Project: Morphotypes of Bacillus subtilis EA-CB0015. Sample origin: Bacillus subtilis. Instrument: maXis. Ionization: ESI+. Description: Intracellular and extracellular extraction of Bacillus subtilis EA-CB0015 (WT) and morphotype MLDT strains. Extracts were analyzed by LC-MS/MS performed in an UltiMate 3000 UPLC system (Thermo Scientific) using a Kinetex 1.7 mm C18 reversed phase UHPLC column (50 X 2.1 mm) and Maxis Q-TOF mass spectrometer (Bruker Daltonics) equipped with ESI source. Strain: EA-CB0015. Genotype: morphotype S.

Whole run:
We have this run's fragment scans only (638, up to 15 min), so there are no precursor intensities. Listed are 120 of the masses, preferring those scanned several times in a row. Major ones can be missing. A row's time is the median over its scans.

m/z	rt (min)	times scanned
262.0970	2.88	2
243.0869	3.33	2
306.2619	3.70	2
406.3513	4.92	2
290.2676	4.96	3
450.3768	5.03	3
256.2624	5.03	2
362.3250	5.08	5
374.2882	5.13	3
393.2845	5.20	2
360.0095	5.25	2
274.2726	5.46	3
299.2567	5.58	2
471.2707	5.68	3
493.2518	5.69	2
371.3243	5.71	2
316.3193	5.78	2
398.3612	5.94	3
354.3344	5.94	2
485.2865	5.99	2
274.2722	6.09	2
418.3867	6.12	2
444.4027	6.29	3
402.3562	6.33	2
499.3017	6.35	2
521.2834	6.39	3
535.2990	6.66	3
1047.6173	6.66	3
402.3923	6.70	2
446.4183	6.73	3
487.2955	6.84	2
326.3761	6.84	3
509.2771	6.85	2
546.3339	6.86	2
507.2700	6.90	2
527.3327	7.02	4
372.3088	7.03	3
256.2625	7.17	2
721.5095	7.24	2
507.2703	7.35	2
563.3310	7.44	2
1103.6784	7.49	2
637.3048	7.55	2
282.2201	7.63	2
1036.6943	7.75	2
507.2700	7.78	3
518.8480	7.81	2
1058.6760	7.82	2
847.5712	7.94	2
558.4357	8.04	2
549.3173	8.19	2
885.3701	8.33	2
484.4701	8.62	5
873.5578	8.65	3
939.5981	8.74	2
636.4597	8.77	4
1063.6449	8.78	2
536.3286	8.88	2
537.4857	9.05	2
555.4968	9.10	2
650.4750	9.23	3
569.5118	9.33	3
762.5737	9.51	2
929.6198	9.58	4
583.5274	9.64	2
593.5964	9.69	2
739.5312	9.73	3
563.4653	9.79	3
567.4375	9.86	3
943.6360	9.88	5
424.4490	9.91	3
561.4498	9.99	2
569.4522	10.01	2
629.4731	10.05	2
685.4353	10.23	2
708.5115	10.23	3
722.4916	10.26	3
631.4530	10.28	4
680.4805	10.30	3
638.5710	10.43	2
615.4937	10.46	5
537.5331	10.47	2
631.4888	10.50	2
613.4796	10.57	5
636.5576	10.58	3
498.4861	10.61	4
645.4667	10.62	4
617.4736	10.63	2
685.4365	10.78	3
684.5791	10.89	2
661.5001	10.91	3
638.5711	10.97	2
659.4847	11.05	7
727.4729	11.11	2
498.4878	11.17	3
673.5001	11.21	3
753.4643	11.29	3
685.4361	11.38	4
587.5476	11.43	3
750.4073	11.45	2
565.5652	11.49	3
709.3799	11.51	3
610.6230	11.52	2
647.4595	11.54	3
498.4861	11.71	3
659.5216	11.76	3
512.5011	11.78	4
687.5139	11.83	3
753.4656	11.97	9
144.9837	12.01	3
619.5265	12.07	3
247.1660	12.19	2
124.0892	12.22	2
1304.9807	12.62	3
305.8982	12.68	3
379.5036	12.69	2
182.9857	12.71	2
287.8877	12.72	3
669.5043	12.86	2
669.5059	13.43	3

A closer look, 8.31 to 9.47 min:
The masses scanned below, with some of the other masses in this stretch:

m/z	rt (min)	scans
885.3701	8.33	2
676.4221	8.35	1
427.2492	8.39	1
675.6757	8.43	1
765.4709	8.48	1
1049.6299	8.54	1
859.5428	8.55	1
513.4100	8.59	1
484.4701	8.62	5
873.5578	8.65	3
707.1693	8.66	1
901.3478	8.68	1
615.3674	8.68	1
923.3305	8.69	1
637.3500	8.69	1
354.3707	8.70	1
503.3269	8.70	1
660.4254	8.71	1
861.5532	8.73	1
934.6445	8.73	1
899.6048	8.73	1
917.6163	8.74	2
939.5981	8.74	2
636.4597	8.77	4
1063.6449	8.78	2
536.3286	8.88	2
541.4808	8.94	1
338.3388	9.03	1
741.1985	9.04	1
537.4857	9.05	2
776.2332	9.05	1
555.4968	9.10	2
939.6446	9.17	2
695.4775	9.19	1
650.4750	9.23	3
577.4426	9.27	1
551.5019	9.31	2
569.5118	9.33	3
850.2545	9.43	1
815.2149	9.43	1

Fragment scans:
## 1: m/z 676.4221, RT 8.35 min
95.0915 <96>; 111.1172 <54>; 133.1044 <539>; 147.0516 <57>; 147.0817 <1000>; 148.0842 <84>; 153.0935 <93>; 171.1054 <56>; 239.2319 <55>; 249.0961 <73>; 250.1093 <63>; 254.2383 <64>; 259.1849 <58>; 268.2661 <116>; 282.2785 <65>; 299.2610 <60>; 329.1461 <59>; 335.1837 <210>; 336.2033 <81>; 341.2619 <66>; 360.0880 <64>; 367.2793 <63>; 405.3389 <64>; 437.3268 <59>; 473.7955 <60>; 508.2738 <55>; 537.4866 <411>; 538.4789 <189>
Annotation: By mass alone: 111.1172 C8H15+.

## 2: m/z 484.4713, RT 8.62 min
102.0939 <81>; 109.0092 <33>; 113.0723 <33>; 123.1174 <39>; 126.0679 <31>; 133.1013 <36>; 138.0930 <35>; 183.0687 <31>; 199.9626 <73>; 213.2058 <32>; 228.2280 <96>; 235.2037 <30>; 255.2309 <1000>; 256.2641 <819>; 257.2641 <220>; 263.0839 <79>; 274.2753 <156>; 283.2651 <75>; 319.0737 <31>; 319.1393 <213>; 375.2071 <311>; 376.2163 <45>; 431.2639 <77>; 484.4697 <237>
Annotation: Best ion formula, uncertain: C30H62NO3+.
Assigned peaks:
- m/z 255.2309 C16H31O2+
- m/z 256.2641 C16H34NO+
- m/z 274.2753 C16H36NO2+
- m/z 283.2651 C18H35O2+
- m/z 484.4697 precursor

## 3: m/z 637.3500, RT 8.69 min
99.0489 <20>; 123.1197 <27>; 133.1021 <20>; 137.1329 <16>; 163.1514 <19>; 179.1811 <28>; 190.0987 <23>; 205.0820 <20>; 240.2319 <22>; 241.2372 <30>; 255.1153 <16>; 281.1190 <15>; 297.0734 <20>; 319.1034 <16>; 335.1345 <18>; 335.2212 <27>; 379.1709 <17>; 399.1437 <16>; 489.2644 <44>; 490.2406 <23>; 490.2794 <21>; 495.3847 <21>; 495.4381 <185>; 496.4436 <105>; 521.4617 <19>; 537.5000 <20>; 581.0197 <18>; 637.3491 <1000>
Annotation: By mass alone: 137.1329 C10H17+, 133.1021 C10H13+.

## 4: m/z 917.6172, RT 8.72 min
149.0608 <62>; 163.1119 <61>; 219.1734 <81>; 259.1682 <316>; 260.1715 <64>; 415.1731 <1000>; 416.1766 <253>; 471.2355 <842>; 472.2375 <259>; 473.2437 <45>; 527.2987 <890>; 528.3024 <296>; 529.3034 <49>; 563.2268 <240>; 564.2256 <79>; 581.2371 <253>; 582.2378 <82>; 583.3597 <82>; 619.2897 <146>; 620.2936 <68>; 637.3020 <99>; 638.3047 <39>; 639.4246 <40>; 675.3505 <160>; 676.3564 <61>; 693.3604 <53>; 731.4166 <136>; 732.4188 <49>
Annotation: [M+H]+ of C56H84O10, probably CC(C)(C)c1cc(CCC(=O)OCC(CO)(COC(=O)CCc2cc(C(C)(C)C)c(O)c(C(C)(C)C)c2)COC(=O)CCc2cc(C(C)(C)C)c(O)c(C(C)(C)C)c2)cc(C(C)(C)C)c1O.
Ranked candidates for C56H84O10 [M+H]+:
- 72% CC(C)(C)c1cc(CCC(=O)OCC(CO)(COC(=O)CCc2cc(C(C)(C)C)c(O)c(C(C)(C)C)c2)COC(=O)CCc2cc(C(C)(C)C)c(O)c(C(C)(C)C)c2)cc(C(C)(C)C)c1O
- 28% none of these
Assigned peaks:
- m/z 149.0608 C9H9O2+
- m/z 163.1119 C11H15O+
- m/z 219.1734 C15H23O+ (piece *Cc1cc(C(C)(C)C)c(O)c(C(C)(C)C)c1)
- m/z 259.1682 C17H23O2+
- m/z 527.2987 C31H43O7+
- m/z 563.2268 C32H35O9+
- m/z 581.2371 C32H37O10+
- m/z 583.3597 C35H51O7+
- m/z 619.2897 C36H43O9+
- m/z 637.3020 C36H45O10+
- m/z 675.3505 C40H51O9+
- m/z 693.3604 C40H53O10+
- m/z 731.4166 C44H59O9+

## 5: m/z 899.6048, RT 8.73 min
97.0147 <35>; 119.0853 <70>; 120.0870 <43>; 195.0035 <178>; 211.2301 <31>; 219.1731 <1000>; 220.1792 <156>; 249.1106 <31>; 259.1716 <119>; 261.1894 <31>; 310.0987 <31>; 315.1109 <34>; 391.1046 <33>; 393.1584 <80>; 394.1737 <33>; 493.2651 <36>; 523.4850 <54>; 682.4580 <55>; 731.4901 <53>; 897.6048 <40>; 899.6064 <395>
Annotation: Best ion formula, uncertain: C56H83O9+. This ion alone may not settle the call.
Assigned peaks:
- m/z 119.0853 C9H11+
- m/z 219.1731 C15H23O+
- m/z 259.1716 C17H23O2+
- m/z 393.1584 C20H25O8+
- m/z 523.4850 C37H63O+
- m/z 731.4901 C46H67O7+

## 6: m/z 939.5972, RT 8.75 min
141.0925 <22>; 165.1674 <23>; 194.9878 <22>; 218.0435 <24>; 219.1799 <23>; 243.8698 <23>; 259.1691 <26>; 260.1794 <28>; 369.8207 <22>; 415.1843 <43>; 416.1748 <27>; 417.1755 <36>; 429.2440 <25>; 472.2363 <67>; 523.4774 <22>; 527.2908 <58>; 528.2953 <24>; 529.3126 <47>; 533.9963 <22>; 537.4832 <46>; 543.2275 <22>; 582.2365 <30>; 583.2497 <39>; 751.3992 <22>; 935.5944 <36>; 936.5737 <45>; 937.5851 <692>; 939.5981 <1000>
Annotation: Appears at about the same time as scan 4, and the two masses fit one molecule, C56H84O10, as [M+H]+ there and [M+Na]+ here. That would make the ion C56H84NaO10+.

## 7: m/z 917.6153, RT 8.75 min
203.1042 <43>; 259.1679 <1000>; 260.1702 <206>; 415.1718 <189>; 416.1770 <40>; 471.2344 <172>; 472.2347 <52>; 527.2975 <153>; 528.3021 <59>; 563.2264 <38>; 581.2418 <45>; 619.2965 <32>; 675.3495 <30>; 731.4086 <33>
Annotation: Tentatively CC(C)(C)c1cc(CCC(=O)OCC(CO)(COC(=O)CCc2cc(C(C)(C)C)c(O)c(C(C)(C)C)c2)COC(=O)CCc2cc(C(C)(C)C)c(O)c(C(C)(C)C)c2)cc(C(C)(C)C)c1O (C56H84O10, [M+H]+). A better scan would help confirm this.
Ranked candidates for C56H84O10 [M+H]+:
- 68% CC(C)(C)c1cc(CCC(=O)OCC(CO)(COC(=O)CCc2cc(C(C)(C)C)c(O)c(C(C)(C)C)c2)COC(=O)CCc2cc(C(C)(C)C)c(O)c(C(C)(C)C)c2)cc(C(C)(C)C)c1O
- 32% none of these
Assigned peaks:
- m/z 259.1679 C17H23O2+
- m/z 415.1718 C30H23O2+
- m/z 471.2344 C34H31O2+
- m/z 527.2975 C31H43O7+
- m/z 581.2418 C32H37O10+

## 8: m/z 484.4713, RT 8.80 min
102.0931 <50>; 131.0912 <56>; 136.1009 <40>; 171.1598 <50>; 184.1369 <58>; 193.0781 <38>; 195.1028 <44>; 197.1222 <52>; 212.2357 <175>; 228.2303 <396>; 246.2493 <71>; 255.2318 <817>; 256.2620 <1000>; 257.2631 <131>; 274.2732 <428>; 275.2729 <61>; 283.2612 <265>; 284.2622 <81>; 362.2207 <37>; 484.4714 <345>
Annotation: Tentative formulas, best first: C30H62NO3+ 0.56. If right, neutral C30H61NO3, [M+H]+. If C30H62NO3+: fragment formulas: 274.2732 C16H36NO2+, 256.2620 C16H34NO+, 255.2318 C16H31O2+, 102.0931 C5H12NO+.

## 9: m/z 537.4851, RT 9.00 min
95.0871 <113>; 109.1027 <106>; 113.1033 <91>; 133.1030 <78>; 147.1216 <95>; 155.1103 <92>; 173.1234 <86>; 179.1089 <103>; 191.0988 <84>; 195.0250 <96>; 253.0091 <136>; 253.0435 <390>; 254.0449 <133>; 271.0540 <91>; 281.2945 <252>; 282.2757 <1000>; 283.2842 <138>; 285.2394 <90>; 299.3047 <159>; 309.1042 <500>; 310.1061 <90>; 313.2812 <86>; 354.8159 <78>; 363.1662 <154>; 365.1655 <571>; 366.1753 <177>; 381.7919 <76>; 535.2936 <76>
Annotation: Best ion formula, uncertain: C34H65O4+. This ion alone may not settle the call. Much of the strong signal is not assigned to this ion.

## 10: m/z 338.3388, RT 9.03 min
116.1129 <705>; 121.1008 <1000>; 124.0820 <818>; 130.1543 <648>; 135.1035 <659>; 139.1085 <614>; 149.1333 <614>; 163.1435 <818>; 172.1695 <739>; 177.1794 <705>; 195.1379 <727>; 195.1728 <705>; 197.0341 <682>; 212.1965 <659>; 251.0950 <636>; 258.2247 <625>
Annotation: Best ion formula, uncertain: C22H44NO+. A better scan would help confirm this. Much of the strong signal is not assigned to this ion.

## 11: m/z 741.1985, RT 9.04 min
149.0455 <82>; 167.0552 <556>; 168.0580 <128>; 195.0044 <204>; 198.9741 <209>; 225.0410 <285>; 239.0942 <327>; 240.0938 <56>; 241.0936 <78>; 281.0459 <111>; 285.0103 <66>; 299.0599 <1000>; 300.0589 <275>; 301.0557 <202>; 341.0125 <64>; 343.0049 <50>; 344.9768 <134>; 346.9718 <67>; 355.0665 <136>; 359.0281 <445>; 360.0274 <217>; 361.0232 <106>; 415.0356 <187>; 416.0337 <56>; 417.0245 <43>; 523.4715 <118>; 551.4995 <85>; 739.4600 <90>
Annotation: Reads as siloxane background ion.

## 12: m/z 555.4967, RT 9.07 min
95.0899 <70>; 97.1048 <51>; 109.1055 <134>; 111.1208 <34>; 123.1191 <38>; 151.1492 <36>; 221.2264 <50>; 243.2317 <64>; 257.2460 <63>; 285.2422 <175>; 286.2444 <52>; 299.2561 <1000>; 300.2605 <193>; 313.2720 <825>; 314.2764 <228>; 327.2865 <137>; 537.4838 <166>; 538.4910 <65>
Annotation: Composition C34H67O5+; not identified further.

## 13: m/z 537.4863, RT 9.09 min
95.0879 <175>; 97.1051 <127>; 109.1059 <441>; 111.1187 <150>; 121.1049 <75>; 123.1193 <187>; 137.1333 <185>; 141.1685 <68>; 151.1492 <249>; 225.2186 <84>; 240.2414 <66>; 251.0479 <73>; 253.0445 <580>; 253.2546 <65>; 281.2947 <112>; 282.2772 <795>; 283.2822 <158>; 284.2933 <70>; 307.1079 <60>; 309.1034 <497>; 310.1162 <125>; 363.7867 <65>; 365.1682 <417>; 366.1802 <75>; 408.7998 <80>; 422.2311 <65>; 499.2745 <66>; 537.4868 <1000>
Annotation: By mass alone: 151.1492 C11H19+, 137.1333 C10H17+.

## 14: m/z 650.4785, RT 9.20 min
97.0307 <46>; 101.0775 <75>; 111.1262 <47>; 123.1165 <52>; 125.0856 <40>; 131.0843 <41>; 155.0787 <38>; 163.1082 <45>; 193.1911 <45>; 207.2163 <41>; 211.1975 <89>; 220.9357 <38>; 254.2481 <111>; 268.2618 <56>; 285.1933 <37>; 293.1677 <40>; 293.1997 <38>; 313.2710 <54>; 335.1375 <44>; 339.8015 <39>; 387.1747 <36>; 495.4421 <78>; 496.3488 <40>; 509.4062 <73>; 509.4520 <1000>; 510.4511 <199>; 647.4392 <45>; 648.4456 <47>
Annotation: C34H69NO8P+; most likely C34H68NO8P as [M+H]+. No structure assigned. A better scan would help confirm this.
Assigned peaks:
- m/z 123.1165 C9H15+
- m/z 254.2481 C16H32NO+
- m/z 268.2618 C17H34NO+
- m/z 495.4421 C31H59O4+
- m/z 510.4511 C31H60NO4+

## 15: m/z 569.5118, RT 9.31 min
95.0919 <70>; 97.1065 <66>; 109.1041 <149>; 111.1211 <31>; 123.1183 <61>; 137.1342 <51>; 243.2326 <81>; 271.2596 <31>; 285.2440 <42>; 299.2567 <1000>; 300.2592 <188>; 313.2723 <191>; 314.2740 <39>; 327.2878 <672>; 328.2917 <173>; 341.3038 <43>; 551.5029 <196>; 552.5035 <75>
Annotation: Best ion formula, uncertain: C35H69O5+.
Assigned peaks:
- m/z 123.1183 C9H15+
- m/z 137.1342 C10H17+
- m/z 243.2326 C15H31O2+
- m/z 285.2440 C17H33O3+
- m/z 299.2567 C18H35O3+
- m/z 313.2723 C19H37O3+
- m/z 327.2878 C20H39O3+
- m/z 341.3038 C21H41O3+
- m/z 551.5029 C35H67O4+

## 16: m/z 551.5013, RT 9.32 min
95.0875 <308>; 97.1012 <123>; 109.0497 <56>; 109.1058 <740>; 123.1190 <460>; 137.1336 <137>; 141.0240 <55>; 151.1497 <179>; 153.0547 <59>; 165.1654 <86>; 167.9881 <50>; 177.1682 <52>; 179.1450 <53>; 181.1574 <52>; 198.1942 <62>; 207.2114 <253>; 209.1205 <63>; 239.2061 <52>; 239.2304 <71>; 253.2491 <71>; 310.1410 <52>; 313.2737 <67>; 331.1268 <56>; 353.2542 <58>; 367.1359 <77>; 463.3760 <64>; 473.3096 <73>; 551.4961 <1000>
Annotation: By mass alone: 165.1654 C12H21+, 151.1497 C11H19+, 137.1336 C10H17+, 97.1012 C7H13+.

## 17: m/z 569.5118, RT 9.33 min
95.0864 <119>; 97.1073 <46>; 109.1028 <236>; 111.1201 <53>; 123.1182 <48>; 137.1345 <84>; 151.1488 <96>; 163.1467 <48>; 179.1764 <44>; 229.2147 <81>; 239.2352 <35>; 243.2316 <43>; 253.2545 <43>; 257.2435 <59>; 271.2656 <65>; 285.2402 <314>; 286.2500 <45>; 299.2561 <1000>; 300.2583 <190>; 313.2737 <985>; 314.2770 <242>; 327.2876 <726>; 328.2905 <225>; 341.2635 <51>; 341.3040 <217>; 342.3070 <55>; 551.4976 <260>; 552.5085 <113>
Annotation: Composition C35H69O5+; not identified further. Likely class: Glycerolipids.
Assigned peaks:
- m/z 95.0864 C7H11+
- m/z 109.1028 C8H13+
- m/z 123.1182 C9H15+
- m/z 151.1488 C11H19+
- m/z 243.2316 C15H31O2+
- m/z 253.2545 C17H33O+
- m/z 271.2656 C17H35O2+
- m/z 313.2737 C19H37O3+
- m/z 327.2876 C20H39O3+
- m/z 341.3040 C21H41O3+

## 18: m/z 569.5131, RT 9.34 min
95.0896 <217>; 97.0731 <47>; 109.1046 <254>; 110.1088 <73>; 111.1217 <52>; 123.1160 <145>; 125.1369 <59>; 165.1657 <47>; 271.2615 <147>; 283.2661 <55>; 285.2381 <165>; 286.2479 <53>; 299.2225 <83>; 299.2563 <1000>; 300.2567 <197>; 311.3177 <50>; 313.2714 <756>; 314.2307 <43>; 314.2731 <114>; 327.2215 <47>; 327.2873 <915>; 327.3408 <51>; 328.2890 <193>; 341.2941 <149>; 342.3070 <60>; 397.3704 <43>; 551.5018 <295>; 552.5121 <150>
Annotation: Best ion formula, uncertain: C35H69O5+.
Assigned peaks:
- m/z 123.1160 C9H15+
- m/z 165.1657 C12H21+
- m/z 271.2615 C17H35O2+
- m/z 283.2661 C18H35O2+
- m/z 299.2225 C17H31O4+
- m/z 299.2563 C18H35O3+
- m/z 327.2873 C20H39O3+
- m/z 397.3704 C25H49O3+
- m/z 551.5018 C35H67O4+

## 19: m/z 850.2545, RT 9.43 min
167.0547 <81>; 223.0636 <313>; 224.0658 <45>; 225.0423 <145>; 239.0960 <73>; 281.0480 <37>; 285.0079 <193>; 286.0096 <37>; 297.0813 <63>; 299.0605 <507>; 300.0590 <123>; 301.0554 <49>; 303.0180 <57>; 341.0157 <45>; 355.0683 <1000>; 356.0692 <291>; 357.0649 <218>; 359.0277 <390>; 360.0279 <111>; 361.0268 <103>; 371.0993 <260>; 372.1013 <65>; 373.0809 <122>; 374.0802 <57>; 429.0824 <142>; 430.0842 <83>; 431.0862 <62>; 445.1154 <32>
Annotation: Reads as siloxane background ion.

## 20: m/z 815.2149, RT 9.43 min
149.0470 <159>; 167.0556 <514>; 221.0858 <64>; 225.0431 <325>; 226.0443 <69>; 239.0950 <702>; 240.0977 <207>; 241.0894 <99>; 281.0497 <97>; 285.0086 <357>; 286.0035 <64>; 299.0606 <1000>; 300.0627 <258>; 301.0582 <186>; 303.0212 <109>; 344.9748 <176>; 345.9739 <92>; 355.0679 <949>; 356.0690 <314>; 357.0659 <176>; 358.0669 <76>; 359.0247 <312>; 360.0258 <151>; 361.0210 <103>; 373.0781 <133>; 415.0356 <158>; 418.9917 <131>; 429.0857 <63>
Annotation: Reads as siloxane background ion.

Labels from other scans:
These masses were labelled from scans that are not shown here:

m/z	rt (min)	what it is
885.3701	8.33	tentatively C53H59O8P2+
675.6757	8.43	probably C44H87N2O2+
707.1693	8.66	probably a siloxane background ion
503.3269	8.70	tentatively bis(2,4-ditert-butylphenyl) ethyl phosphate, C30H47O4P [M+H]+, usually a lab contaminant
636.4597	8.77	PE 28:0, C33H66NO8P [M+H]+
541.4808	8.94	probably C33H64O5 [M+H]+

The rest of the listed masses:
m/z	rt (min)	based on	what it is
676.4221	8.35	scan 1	unlabelled
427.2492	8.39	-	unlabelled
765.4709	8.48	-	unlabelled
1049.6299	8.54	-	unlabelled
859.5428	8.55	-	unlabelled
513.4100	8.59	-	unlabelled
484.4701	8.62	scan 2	tentatively C30H62NO3+
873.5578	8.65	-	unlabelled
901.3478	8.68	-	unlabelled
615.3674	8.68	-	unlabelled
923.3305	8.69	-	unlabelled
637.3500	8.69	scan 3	unlabelled
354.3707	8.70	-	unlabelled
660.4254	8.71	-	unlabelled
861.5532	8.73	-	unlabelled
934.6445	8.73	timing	probably [M+NH4]+ of the molecule that gives 917.6163 (C56H84O10), usually a lab contaminant
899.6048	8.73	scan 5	tentatively C56H83O9+
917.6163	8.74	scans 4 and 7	likely CC(C)(C)c1cc(CCC(=O)OCC(CO)(COC(=O)CCc2cc(C(C)(C)C)c(O)c(C(C)(C)C)c2)COC(=O)CCc2cc(C(C)(C)C)c(O)c(C(C)(C)C)c2)cc(C(C)(C)C)c1O, C56H84O10 [M+H]+, usually a lab contaminant
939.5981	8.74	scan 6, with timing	probably [M+Na]+ of the molecule that gives 917.6163 (C56H84O10), usually a lab contaminant
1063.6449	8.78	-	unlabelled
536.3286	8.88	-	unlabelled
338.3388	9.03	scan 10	tentatively C22H44NO+ (the spectrum may be mixed)
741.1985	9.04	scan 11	probably a siloxane background ion
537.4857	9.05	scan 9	tentatively C34H65O4+ (the spectrum may be mixed)
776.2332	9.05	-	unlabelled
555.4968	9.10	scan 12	probably C34H67O5+
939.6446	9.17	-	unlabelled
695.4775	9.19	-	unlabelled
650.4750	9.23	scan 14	probably C34H68NO8P [M+H]+
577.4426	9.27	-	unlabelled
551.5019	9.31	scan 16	unlabelled
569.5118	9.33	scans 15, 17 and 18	tentatively C35H69O5+
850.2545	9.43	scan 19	probably a siloxane background ion
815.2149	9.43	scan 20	probably a siloxane background ion

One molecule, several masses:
- At 8.74 min, 3 masses probably come from one molecule, likely CC(C)(C)c1cc(CCC(=O)OCC(CO)(COC(=O)CCc2cc(C(C)(C)C)c(O)c(C(C)(C)C)c2)COC(=O)CCc2cc(C(C)(C)C)c(O)c(C(C)(C)C)c2)cc(C(C)(C)C)c1O (C56H84O10), usually a lab contaminant: 917.6163 [M+H]+, 939.5981 [M+Na]+ and 934.6445 [M+NH4]+.